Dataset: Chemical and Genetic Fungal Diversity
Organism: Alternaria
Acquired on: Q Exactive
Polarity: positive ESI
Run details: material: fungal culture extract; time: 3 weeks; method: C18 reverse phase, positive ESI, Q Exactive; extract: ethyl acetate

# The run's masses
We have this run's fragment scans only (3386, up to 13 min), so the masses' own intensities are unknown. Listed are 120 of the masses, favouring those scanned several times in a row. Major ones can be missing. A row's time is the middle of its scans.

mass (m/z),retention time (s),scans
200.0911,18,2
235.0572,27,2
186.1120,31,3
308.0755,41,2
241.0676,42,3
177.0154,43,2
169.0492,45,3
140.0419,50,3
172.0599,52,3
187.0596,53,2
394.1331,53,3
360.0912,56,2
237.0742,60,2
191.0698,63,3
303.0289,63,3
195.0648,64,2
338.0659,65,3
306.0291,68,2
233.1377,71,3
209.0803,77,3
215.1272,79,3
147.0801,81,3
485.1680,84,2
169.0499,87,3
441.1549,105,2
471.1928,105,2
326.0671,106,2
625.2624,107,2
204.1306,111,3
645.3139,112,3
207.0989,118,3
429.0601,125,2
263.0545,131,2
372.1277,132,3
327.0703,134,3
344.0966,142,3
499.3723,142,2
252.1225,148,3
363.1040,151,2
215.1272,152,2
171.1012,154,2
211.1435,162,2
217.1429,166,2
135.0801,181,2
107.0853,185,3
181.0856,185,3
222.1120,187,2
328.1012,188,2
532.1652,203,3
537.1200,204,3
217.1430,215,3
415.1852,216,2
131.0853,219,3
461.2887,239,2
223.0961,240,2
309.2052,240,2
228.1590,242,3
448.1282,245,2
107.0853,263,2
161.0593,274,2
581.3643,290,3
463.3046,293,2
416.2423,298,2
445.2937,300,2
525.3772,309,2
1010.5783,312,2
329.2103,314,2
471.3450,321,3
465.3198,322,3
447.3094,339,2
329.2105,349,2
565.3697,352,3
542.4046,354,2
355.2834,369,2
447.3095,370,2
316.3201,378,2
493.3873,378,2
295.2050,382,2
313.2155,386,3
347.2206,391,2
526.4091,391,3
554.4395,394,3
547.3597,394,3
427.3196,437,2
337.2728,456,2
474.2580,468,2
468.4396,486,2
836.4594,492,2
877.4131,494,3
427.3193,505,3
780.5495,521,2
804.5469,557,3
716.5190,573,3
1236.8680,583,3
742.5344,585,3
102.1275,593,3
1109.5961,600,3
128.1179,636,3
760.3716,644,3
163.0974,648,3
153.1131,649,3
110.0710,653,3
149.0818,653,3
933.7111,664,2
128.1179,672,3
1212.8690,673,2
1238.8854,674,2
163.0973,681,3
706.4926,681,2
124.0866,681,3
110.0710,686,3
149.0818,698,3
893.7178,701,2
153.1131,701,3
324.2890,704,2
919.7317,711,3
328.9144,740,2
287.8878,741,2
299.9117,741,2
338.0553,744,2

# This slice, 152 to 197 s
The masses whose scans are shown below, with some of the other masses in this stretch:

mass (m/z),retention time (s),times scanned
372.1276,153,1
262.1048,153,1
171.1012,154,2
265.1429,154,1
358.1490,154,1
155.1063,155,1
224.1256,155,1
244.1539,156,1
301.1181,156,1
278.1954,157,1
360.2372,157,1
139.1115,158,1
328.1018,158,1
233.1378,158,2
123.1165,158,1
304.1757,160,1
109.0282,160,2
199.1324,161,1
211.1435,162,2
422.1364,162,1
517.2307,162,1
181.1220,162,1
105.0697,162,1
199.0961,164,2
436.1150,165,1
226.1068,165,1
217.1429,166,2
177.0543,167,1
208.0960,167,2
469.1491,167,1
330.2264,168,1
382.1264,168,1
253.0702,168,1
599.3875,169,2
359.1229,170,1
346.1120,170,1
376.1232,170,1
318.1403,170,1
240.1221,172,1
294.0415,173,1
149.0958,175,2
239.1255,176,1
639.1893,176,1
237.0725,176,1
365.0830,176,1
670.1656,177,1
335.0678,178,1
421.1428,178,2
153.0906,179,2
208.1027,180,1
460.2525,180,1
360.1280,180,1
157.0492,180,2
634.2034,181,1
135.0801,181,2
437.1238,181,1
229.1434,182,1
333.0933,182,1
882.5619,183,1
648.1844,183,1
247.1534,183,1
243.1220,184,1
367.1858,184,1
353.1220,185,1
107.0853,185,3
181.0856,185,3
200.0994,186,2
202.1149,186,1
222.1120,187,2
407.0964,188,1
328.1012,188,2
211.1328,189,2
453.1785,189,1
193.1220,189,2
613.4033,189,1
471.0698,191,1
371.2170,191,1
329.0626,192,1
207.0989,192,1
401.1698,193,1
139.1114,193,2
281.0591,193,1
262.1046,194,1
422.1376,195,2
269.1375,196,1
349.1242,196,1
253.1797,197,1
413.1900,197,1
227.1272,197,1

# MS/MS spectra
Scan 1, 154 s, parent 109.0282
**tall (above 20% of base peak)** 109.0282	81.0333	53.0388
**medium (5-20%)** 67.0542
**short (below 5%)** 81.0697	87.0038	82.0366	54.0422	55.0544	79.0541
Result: The ion is C6H5O2+. (p = 1.00).
Structure candidates, most likely first: 1,4-benzoquinone, O=C1C=CC(=O)C=C1 as [M+H]+ 0.27 | 5-Hydroxymethyl-2-furancarboxaldehyde, O=Cc1ccc(CO)o1 as [M+H-H2O]+ 0.10 | 1,2-Benzoquinone, O=C1C=CC=CC1=O as [M+H]+ 0.06 | other 0.57
Assigned peaks: 53.0388 C4H5+ (C2O2 lost) | 81.0333 C5H5O+ (CO lost) | 109.0282 precursor

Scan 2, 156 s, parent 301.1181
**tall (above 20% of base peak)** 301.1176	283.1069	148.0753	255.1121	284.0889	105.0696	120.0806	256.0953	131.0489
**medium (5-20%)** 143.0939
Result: The ion is C16H17N2O4+. (p = 1.00).
Assigned peaks: 105.0696 C8H9+ | 120.0806 C8H10N+ | 131.0489 C9H7O+ | 148.0753 C9H10NO+ | 255.1121 C15H15N2O2+ (CH2O2 lost) | 256.0953 C15H14NO3+ (CH3NO lost) | 283.1069 C16H15N2O3+ (H2O lost) | 301.1176 precursor

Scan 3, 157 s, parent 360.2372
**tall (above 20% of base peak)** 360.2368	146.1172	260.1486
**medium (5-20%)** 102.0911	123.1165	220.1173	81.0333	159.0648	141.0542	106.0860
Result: The ion is C18H34NO6+. (p = 0.99). Likely class: Fatty Acyls.
Assigned peaks: 81.0333 C5H5O+ | 102.0911 C5H12NO+ | 106.0860 C4H12NO2+ | 123.1165 C9H15+ | 141.0542 C7H9O3+ | 146.1172 C7H16NO2+ | 159.0648 C7H11O4+ | 220.1173 C9H18NO5+ | 260.1486 C12H22NO5+ | 360.2368 precursor

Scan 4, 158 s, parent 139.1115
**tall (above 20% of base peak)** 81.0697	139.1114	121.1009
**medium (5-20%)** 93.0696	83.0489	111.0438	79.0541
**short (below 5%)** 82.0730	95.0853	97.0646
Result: The ion is C9H15O+. (p = 1.00).
Assigned peaks: 79.0541 C6H7+ (C3H8O lost) | 81.0697 C6H9+ (C3H6O lost) | 83.0489 C5H7O+ (C4H8 lost) | 93.0696 C7H9+ (C2H6O lost) | 139.1114 precursor

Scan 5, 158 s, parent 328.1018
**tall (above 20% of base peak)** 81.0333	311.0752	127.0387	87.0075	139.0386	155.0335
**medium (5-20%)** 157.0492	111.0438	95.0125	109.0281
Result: Ion C14H18NO8+, likely [M+NH4]+ of C14H14O8; structure open. (p = 0.98).
Assigned peaks: 81.0333 C5H5O+ | 87.0075 C3H3O3+ | 95.0125 C5H3O2+ | 109.0281 C6H5O2+ | 111.0438 C6H7O2+ | 127.0387 C6H7O3+ | 139.0386 C7H7O3+ | 155.0335 C7H7O4+ | 157.0492 C7H9O4+ | 311.0752 C14H15O8+ (NH3 lost)

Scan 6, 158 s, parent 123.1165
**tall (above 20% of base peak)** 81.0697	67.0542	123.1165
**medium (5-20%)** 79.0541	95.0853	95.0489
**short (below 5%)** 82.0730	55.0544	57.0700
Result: The ion is C9H15+. (p = 1.00).
Assigned peaks: 67.0542 C5H7+ (C4H8 lost) | 79.0541 C6H7+ (C3H8 lost) | 81.0697 C6H9+ (C3H6 lost) | 95.0853 C7H11+ (C2H4 lost) | 123.1165 precursor

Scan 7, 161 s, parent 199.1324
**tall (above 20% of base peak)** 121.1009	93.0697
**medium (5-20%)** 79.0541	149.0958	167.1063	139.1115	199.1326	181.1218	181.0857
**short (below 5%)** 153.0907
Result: Ion C11H19O3+, likely [M+H]+ of C11H18O3; structure open. (p = 0.95).
Assigned peaks: 79.0541 C6H7+ | 93.0697 C7H9+ | 139.1115 C9H15O+ (C2H4O2 lost) | 149.0958 C10H13O+ | 153.0907 C9H13O2+ (C2H6O lost) | 167.1063 C10H15O2+ (CH4O lost) | 181.1218 C11H17O2+ (H2O lost) | 199.1326 precursor

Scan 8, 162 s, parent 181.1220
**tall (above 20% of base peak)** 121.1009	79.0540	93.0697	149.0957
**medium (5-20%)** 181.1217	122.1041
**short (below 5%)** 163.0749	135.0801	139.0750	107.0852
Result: Comes out with scan 7, and the two masses fit one molecule, C11H18O3, as [M+H]+ there and [M+H-H2O]+ here. So this ion is probably C11H17O2+.
Assigned peaks: 79.0540 C6H7+ | 93.0697 C7H9+ (C4H8O2 lost) | 135.0801 C9H11O+ (C2H6O lost) | 139.0750 C8H11O2+ (C3H6 lost) | 149.0957 C10H13O+ (CH4O lost) | 181.1217 precursor

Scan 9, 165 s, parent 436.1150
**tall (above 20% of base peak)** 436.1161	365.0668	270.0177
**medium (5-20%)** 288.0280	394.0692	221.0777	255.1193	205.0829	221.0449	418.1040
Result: Neutral losses: H2O to 418.1040, C3H6 to 394.0692. No formula scored well. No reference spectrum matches.

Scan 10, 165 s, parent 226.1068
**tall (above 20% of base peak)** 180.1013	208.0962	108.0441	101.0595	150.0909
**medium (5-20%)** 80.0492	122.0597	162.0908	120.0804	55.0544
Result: Ion C11H16NO4+, likely [M+H]+ of C11H15NO4; structure open. (p = 1.00).
Structure candidates for C11H15NO4 [M+H]+, most likely first: 5-[2-formyl-5-(hydroxymethyl)pyrrol-1-yl]pentanoic acid, O=Cc1ccc(CO)n1CCCCC(=O)O (in silico) 0.11 | other 0.89
Assigned peaks: 55.0544 C4H7+ | 80.0492 C5H6N+ | 101.0595 C5H9O2+ | 108.0441 C6H6NO+ | 120.0804 C8H10N+ | 122.0597 C7H8NO+ | 150.0909 C9H12NO+ (C2H4O3 lost) | 162.0908 C10H12NO+ (CH2O2 + H2O lost) | 180.1013 C10H14NO2+ (CH2O2 lost) | 208.0962 C11H14NO3+ (H2O lost)

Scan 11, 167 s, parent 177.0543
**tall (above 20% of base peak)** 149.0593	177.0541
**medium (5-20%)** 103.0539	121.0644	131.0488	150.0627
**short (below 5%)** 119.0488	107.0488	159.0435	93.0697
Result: The ion is C10H9O3+. (p = 1.00). Likely class: Benzofurans.
Assigned peaks: 103.0539 C8H7+ (C2H2O3 lost) | 119.0488 C8H7O+ (C2H2O2 lost) | 121.0644 C8H9O+ (C2O2 lost) | 131.0488 C9H7O+ (CH2O2 lost) | 149.0593 C9H9O2+ (CO lost) | 177.0541 precursor

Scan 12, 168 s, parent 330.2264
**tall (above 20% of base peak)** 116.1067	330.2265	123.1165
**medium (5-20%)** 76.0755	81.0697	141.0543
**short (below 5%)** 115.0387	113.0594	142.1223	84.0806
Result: Ion C17H32NO5+, likely [M+H]+ of C17H31NO5; structure open. (p = 0.96).
Structure candidates for C17H31NO5 [M+H]+, most likely first: COCCN1C(C)(C)CC(OC(=O)CCCC(=O)O)CC1(C)C (in silico) 0.09 | COCCN1C(C)(C)CC(OC(=O)CCC(=O)OC)CC1(C)C (in silico) 0.06 | other 0.85
Assigned peaks: 76.0755 C3H10NO+ | 81.0697 C6H9+ | 84.0806 C5H10N+ | 113.0594 C6H9O2+ | 115.0387 C5H7O3+ | 116.1067 C6H14NO+ | 123.1165 C9H15+ | 141.0543 C7H9O3+ | 142.1223 C8H16NO+ | 330.2265 precursor

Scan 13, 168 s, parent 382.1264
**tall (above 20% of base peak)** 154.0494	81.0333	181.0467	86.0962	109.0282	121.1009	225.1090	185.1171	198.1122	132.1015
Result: Fragments with one fitting formula: 154.0494 C7H8NO3+, 132.1015 C6H14NO2+, 109.0282 C6H5O2+, 86.0962 C5H12N+, 81.0333 C5H5O+. Commonly read as 86.0962 (leucine or isoleucine immonium), though other structures fit. No formula scored well. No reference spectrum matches.

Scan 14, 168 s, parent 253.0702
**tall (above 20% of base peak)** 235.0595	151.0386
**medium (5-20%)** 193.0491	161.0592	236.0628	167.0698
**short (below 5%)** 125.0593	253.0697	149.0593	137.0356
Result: Ion C12H13O6+, likely [M+H]+ of C12H12O6; structure open. (p = 0.99).
Structure candidates for C12H12O6 [M+H]+, most likely first: Cc1cc(O)cc2c1C(=O)CC(O)(CC(=O)O)O2 (in silico) 0.10 | 5-(2,4-dihydroxy-6-methylphenyl)-3,5-dioxopentanoic acid, Cc1cc(O)cc(O)c1C(=O)CC(=O)CC(=O)O 0.06 | CC1(O)CC(=O)c2c(CC(=O)O)cc(O)cc2O1 (in silico) 0.06 | other 0.78
Assigned peaks: 151.0386 C8H7O3+ | 161.0592 C10H9O2+ (C2H4O4 lost) | 167.0698 C9H11O3+ (C3H2O3 lost) | 193.0491 C10H9O4+ (C2H4O2 lost) | 235.0595 C12H11O5+ (H2O lost) | 253.0697 precursor

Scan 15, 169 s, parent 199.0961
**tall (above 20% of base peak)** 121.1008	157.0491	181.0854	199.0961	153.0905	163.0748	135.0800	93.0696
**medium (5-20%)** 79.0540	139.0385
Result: The ion is C10H15O4+. (p = 1.00).
Assigned peaks: 79.0540 C6H7+ | 93.0696 C7H9+ | 135.0800 C9H11O+ (CH2O2 + H2O lost) | 139.0385 C7H7O3+ (C3H8O lost) | 153.0905 C9H13O2+ (CH2O2 lost) | 157.0491 C7H9O4+ (C3H6 lost) | 163.0748 C10H11O2+ (2 H2O lost) | 181.0854 C10H13O3+ (H2O lost) | 199.0961 precursor

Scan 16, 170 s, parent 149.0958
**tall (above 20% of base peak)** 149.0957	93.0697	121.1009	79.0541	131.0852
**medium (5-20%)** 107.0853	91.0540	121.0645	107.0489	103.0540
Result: The ion is C10H13O+. (p = 1.00).
Assigned peaks: 79.0541 C6H7+ (C4H6O lost) | 91.0540 C7H7+ (C3H6O lost) | 93.0697 C7H9+ (C3H4O lost) | 103.0540 C8H7+ (C2H6O lost) | 107.0489 C7H7O+ (C3H6 lost) | 107.0853 C8H11+ (C2H2O lost) | 121.0645 C8H9O+ (C2H4 lost) | 131.0852 C10H11+ (H2O lost) | 149.0957 precursor

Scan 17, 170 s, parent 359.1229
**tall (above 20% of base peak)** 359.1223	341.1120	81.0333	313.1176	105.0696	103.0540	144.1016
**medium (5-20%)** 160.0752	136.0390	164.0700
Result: Ion C18H19N2O6+, likely [M+H]+ of C18H18N2O6; structure open. (p = 0.80).
Assigned peaks: 81.0333 C5H5O+ | 103.0540 C8H7+ | 105.0696 C8H9+ | 136.0390 C7H6NO2+ | 160.0752 C10H10NO+ | 164.0700 C9H10NO2+ | 313.1176 C17H17N2O4+ (CH2O2 lost) | 341.1120 C18H17N2O5+ (H2O lost) | 359.1223 precursor

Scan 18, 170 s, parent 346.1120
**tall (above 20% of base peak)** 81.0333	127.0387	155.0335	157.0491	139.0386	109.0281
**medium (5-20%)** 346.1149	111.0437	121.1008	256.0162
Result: The ion is C14H20NO9+. (p = 0.99).
Assigned peaks: 81.0333 C5H5O+ | 109.0281 C6H5O2+ | 111.0437 C6H7O2+ | 127.0387 C6H7O3+ | 139.0386 C7H7O3+ | 155.0335 C7H7O4+ | 157.0491 C7H9O4+ | 346.1149 precursor

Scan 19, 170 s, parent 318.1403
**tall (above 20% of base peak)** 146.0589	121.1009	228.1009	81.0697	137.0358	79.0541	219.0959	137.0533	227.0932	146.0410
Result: Fragments with one fitting formula: 81.0697 C6H9+, 79.0541 C6H7+. No formula scored well. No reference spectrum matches.

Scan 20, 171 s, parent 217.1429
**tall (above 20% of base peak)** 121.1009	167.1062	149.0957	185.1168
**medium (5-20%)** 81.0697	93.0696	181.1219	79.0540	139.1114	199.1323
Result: Ion C11H21O4+, likely [M+H]+ of C11H20O4; structure open. (p = 0.98).
Assigned peaks: 79.0540 C6H7+ | 81.0697 C6H9+ | 93.0696 C7H9+ | 139.1114 C9H15O+ (C2H6O3 lost) | 149.0957 C10H13O+ | 167.1062 C10H15O2+ | 181.1219 C11H17O2+ (2 H2O lost) | 185.1168 C10H17O3+ (CH4O lost) | 199.1323 C11H19O3+ (H2O lost)

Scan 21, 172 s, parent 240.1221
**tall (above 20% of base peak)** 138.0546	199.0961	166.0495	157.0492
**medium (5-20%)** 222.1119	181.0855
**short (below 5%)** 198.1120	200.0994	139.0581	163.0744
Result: The ion is C12H18NO4+. (p = 1.00).
Assigned peaks: 138.0546 C7H8NO2+ | 157.0492 C7H9O4+ (C5H9N lost) | 166.0495 C8H8NO3+ (C4H10O lost) | 181.0855 C10H13O3+ (C2H5NO lost) | 198.1120 C10H16NO3+ (C2H2O lost) | 199.0961 C10H15O4+ (C2H3N lost) | 222.1119 C12H16NO3+ (H2O lost)

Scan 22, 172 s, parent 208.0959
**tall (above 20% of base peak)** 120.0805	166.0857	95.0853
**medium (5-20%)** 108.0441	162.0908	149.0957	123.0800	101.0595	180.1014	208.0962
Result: Comes out with scan 10, and the two masses fit one molecule, C11H15NO4, as [M+H]+ there and [M+H-H2O]+ here. The ion is then C11H14NO3+.
Assigned peaks: 95.0853 C7H11+ | 101.0595 C5H9O2+ | 108.0441 C6H6NO+ | 120.0805 C8H10N+ (C3H4O3 lost) | 123.0800 C8H11O+ (C3H3NO2 lost) | 149.0957 C10H13O+ (CHNO2 lost) | 162.0908 C10H12NO+ (CH2O2 lost) | 166.0857 C9H12NO2+ (C2H2O lost) | 180.1014 C10H14NO2+ (CO lost) | 208.0962 precursor

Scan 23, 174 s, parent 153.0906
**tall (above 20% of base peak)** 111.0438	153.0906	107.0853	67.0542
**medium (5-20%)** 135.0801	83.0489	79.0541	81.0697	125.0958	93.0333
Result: The ion is C9H13O2+. Possibly formed in the source. (p = 1.00).
Assigned peaks: 67.0542 C5H7+ (C4H6O2 lost) | 79.0541 C6H7+ (C3H6O2 lost) | 81.0697 C6H9+ (C3H4O2 lost) | 83.0489 C5H7O+ (C4H6O lost) | 93.0333 C6H5O+ (C3H8O lost) | 107.0853 C8H11+ (CH2O2 lost) | 111.0438 C6H7O2+ (C3H6 lost) | 125.0958 C8H13O+ (CO lost) | 135.0801 C9H11O+ (H2O lost) | 153.0906 precursor

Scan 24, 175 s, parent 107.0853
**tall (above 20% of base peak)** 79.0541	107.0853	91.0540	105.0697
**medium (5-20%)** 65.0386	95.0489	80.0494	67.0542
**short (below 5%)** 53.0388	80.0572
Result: The ion is C8H11+. (p = 1.00).
Assigned peaks: 53.0388 C4H5+ (C4H6 lost) | 65.0386 C5H5+ (C3H6 lost) | 67.0542 C5H7+ (C3H4 lost) | 79.0541 C6H7+ (C2H4 lost) | 91.0540 C7H7+ (CH4 lost) | 107.0853 precursor

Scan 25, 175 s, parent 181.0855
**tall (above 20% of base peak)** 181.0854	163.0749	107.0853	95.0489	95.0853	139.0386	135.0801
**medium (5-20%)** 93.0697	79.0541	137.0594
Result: Ion C10H13O3+, likely [M+H]+ of C10H12O3; structure open. (p = 0.75).
Assigned peaks: 79.0541 C6H7+ | 93.0697 C7H9+ (C3H4O3 lost) | 95.0489 C6H7O+ (C4H6O2 lost) | 95.0853 C7H11+ (C3H2O3 lost) | 107.0853 C8H11+ (C2H2O3 lost) | 135.0801 C9H11O+ (CH2O2 lost) | 137.0594 C8H9O2+ (C2H4O lost) | 139.0386 C7H7O3+ (C3H6 lost) | 163.0749 C10H11O2+ (H2O lost) | 181.0854 precursor

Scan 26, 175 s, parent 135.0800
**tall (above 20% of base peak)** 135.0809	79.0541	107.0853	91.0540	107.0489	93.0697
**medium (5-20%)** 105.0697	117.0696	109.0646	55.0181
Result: The ion is C9H11O+. (p = 1.00).
Assigned peaks: 55.0181 C3H3O+ (C6H8 lost) | 79.0541 C6H7+ (C3H4O lost) | 91.0540 C7H7+ (C2H4O lost) | 93.0697 C7H9+ (C2H2O lost) | 105.0697 C8H9+ (CH2O lost) | 107.0489 C7H7O+ (C2H4 lost) | 107.0853 C8H11+ (CO lost) | 109.0646 C7H9O+ (C2H2 lost) | 117.0696 C9H9+ (H2O lost) | 135.0809 precursor

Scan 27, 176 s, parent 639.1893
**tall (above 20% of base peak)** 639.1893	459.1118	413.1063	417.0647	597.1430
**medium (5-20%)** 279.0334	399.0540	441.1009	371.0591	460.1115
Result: Neutral losses: C3H6 to 597.1430. No formula scored well. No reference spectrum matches.

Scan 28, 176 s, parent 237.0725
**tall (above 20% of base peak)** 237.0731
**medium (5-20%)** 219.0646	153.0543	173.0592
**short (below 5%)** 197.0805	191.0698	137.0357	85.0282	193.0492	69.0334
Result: The ion is C10H14NaO5+. This ion alone may not settle the call. (p = 0.98).
Assigned peaks: 69.0334 C4H5O+ | 85.0282 C4H5O2+ | 153.0543 C8H9O3+ (C2H5NaO2 lost) | 197.0805 C10H13O4+ (HNaO lost) | 237.0731 precursor

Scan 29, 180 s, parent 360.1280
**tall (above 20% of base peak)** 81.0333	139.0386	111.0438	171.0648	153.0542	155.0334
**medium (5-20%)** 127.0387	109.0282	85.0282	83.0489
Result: Ion C15H22NO9+, likely [M+NH4]+ of C15H18O9; structure open. (p = 0.97).
Assigned peaks: 81.0333 C5H5O+ | 83.0489 C5H7O+ | 85.0282 C4H5O2+ | 109.0282 C6H5O2+ | 111.0438 C6H7O2+ | 127.0387 C6H7O3+ | 139.0386 C7H7O3+ | 153.0542 C8H9O3+ | 155.0334 C7H7O4+ | 171.0648 C8H11O4+

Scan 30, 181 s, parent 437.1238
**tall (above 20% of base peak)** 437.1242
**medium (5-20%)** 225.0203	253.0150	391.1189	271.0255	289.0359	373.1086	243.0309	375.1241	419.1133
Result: Neutral losses: H2O to 419.1133, CH2O2 to 391.1189, CH2O2 + H2O to 373.1086. Ranked ion formulas (unconfirmed): C25H17N4O4+ 0.33. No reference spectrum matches.

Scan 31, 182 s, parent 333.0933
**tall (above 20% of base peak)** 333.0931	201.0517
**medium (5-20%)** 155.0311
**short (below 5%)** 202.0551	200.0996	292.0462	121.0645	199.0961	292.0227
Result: Ion C15H18NaO7+, likely [M+Na]+ of C15H18O7; structure open. (p = 0.96).
Assigned peaks: 155.0311 C5H8NaO4+ | 201.0517 C10H10NaO3+ | 333.0931 precursor

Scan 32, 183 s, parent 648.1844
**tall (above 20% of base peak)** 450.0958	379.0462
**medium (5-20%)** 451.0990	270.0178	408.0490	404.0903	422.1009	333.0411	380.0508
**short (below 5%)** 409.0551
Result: Ranked ion formulas (unconfirmed): C37H30NO10+ 0.28. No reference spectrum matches.

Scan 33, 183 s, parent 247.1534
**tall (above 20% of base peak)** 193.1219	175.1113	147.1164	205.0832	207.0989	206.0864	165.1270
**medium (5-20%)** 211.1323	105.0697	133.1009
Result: Ion C12H23O5+, likely [M+H]+ of C12H22O5; structure open. (p = 0.99).
Structure candidates for C12H22O5 [M+H]+, most likely first: 6-hydroxydodecanedioic acid, O=C(O)CCCCCC(O)CCCCC(=O)O 0.12 | 5-hydroxydodecanedioic acid, O=C(O)CCCCCCC(O)CCCC(=O)O 0.07 | other 0.81
Assigned peaks: 105.0697 C8H9+ | 133.1009 C10H13+ | 147.1164 C11H15+ | 165.1270 C11H17O+ | 175.1113 C12H15O+ | 193.1219 C12H17O2+ (3 H2O lost) | 211.1323 C12H19O3+ (2 H2O lost)

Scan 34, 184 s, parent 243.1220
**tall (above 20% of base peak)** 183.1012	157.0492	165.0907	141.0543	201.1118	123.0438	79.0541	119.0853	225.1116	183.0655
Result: Ion C12H19O5+, likely [M+H]+ of C12H18O5; structure open. (p = 0.91).
Assigned peaks: 79.0541 C6H7+ | 119.0853 C9H11+ | 123.0438 C7H7O2+ | 141.0543 C7H9O3+ | 157.0492 C7H9O4+ (C5H10O lost) | 165.0907 C10H13O2+ (C2H6O3 lost) | 183.0655 C9H11O4+ (C3H8O lost) | 183.1012 C10H15O3+ (C2H4O2 lost) | 201.1118 C10H17O4+ (C2H2O lost) | 225.1116 C12H17O4+ (H2O lost)

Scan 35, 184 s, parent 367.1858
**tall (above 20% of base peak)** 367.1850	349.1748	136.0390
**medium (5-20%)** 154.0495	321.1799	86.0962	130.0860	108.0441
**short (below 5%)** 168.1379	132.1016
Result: Ion C18H27N2O6+, likely [M+H]+ of C18H26N2O6; structure open. (p = 0.97).
Assigned peaks: 86.0962 C5H12N+ | 108.0441 C6H6NO+ | 130.0860 C6H12NO2+ | 132.1016 C6H14NO2+ | 136.0390 C7H6NO2+ | 154.0495 C7H8NO3+ | 168.1379 C10H18NO+ | 321.1799 C17H25N2O4+ (CH2O2 lost) | 349.1748 C18H25N2O5+ (H2O lost) | 367.1850 precursor

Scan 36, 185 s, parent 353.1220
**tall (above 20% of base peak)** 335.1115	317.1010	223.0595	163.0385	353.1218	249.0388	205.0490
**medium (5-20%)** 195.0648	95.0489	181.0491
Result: The ion is C17H21O8+. (p = 1.00).
Assigned peaks: 95.0489 C6H7O+ | 163.0385 C9H7O3+ | 181.0491 C9H9O4+ | 195.0648 C10H11O4+ | 205.0490 C11H9O4+ | 223.0595 C11H11O5+ | 249.0388 C12H9O6+ | 317.1010 C17H17O6+ (2 H2O lost) | 335.1115 C17H19O7+ (H2O lost) | 353.1218 precursor

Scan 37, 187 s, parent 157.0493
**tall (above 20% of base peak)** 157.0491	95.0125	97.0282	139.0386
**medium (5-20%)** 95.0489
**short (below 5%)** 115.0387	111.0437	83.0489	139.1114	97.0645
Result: The ion is C7H9O4+. (p = 1.00).
Assigned peaks: 83.0489 C5H7O+ (C2H2O3 lost) | 95.0125 C5H3O2+ (C2H6O2 lost) | 95.0489 C6H7O+ (CH2O3 lost) | 97.0282 C5H5O2+ (C2H4O2 lost) | 111.0437 C6H7O2+ (CH2O2 lost) | 115.0387 C5H7O3+ (C2H2O lost) | 139.0386 C7H7O3+ (H2O lost) | 157.0491 precursor

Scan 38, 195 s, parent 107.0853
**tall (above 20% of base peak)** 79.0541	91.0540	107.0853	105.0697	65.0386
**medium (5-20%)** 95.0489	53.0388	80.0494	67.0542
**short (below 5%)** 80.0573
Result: The ion is C8H11+. (p = 1.00).
Assigned peaks: 53.0388 C4H5+ (C4H6 lost) | 65.0386 C5H5+ (C3H6 lost) | 67.0542 C5H7+ (C3H4 lost) | 79.0541 C6H7+ (C2H4 lost) | 91.0540 C7H7+ (CH4 lost) | 107.0853 precursor

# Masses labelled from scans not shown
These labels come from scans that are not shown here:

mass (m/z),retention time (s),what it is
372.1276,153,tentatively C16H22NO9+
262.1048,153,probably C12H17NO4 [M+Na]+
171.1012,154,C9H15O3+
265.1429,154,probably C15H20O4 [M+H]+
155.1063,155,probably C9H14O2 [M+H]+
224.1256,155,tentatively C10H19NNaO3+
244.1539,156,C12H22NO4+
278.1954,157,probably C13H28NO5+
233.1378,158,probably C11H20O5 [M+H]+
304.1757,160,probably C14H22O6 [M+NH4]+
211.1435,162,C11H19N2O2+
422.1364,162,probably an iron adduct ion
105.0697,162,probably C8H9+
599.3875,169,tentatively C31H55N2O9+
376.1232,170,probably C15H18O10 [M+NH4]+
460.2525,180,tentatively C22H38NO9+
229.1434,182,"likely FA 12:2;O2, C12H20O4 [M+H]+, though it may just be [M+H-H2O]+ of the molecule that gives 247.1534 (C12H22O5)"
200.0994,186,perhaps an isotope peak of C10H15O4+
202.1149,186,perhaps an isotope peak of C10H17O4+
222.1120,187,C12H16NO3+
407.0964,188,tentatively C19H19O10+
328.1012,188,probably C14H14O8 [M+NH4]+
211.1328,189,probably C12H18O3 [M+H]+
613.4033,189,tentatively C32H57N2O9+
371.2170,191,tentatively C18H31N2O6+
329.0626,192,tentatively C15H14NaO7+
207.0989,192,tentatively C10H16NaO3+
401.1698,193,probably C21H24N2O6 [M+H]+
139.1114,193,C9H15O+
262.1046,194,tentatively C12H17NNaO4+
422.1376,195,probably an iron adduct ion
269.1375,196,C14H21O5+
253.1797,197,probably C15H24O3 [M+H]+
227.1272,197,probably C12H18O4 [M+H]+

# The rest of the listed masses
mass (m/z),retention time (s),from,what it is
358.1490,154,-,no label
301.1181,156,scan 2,C16H17N2O4+
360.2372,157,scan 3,C18H34NO6+
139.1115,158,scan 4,C9H15O+
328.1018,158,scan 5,probably C14H14O8 [M+NH4]+
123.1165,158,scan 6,C9H15+
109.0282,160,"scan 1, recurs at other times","C6H5O2+ (perhaps background, or a peak's tail)"
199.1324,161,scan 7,probably C11H18O3 [M+H]+
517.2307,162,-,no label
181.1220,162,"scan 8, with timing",probably [M+H-H2O]+ of the molecule that gives 199.1324 (C11H18O3)
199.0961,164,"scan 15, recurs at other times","C10H15O4+ (perhaps background, or a peak's tail)"
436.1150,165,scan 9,no label
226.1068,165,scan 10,probably C11H15NO4 [M+H]+
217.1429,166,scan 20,probably C11H20O4 [M+H]+
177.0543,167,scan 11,C10H9O3+
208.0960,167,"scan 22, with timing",probably [M+H-H2O]+ of the molecule that gives 226.1068 (C11H15NO4)
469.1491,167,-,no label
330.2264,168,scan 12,probably C17H31NO5 [M+H]+
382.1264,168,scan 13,no label
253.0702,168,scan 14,probably C12H12O6 [M+H]+
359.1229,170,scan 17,probably C18H18N2O6 [M+H]+
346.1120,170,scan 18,C14H20NO9+
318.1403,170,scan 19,no label
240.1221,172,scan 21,C12H18NO4+
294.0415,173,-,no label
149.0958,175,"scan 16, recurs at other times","C10H13O+ (perhaps background, or a peak's tail)"
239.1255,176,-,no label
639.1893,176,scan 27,no label
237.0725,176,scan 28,probably C10H14NaO5+
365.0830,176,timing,probably [M+Na]+ of the molecule that gives 360.1280 (C15H18O9)
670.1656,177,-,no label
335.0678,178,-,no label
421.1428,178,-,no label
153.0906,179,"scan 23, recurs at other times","C9H13O2+ (perhaps background, or a peak's tail)"
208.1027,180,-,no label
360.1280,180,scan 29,probably C15H18O9 [M+NH4]+
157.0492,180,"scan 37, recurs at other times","C7H9O4+ (perhaps background, or a peak's tail)"
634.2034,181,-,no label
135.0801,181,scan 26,C9H11O+
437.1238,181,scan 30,no label
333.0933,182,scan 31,probably C15H18O7 [M+Na]+
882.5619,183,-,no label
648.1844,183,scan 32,no label
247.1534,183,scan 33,probably C12H22O5 [M+H]+
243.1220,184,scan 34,probably C12H18O5 [M+H]+
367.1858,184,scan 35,probably C18H26N2O6 [M+H]+
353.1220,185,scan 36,C17H21O8+
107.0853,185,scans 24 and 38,C8H11+
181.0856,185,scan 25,probably C10H12O3 [M+H]+
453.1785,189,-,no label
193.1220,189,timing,probably [M+H-H2O]+ of the molecule that gives 211.1328 (C12H18O3)
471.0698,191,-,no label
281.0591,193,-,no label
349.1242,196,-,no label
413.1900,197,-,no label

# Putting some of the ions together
- At 161 s, 2 masses probably come from one molecule, C11H18O3: 199.1324 [M+H]+ and 181.1220 [M+H-H2O]+.
- At 165 s, 2 masses probably come from one molecule, C11H15NO4: 226.1068 [M+H]+ and 208.0960 [M+H-H2O]+.
- At 180 s, 2 masses probably come from one molecule, C15H18O9: 360.1280 [M+NH4]+ and 365.0830 [M+Na]+.
- At 189 s, 2 masses probably come from one molecule, C12H18O3: 211.1328 [M+H]+ and 193.1220 [M+H-H2O]+.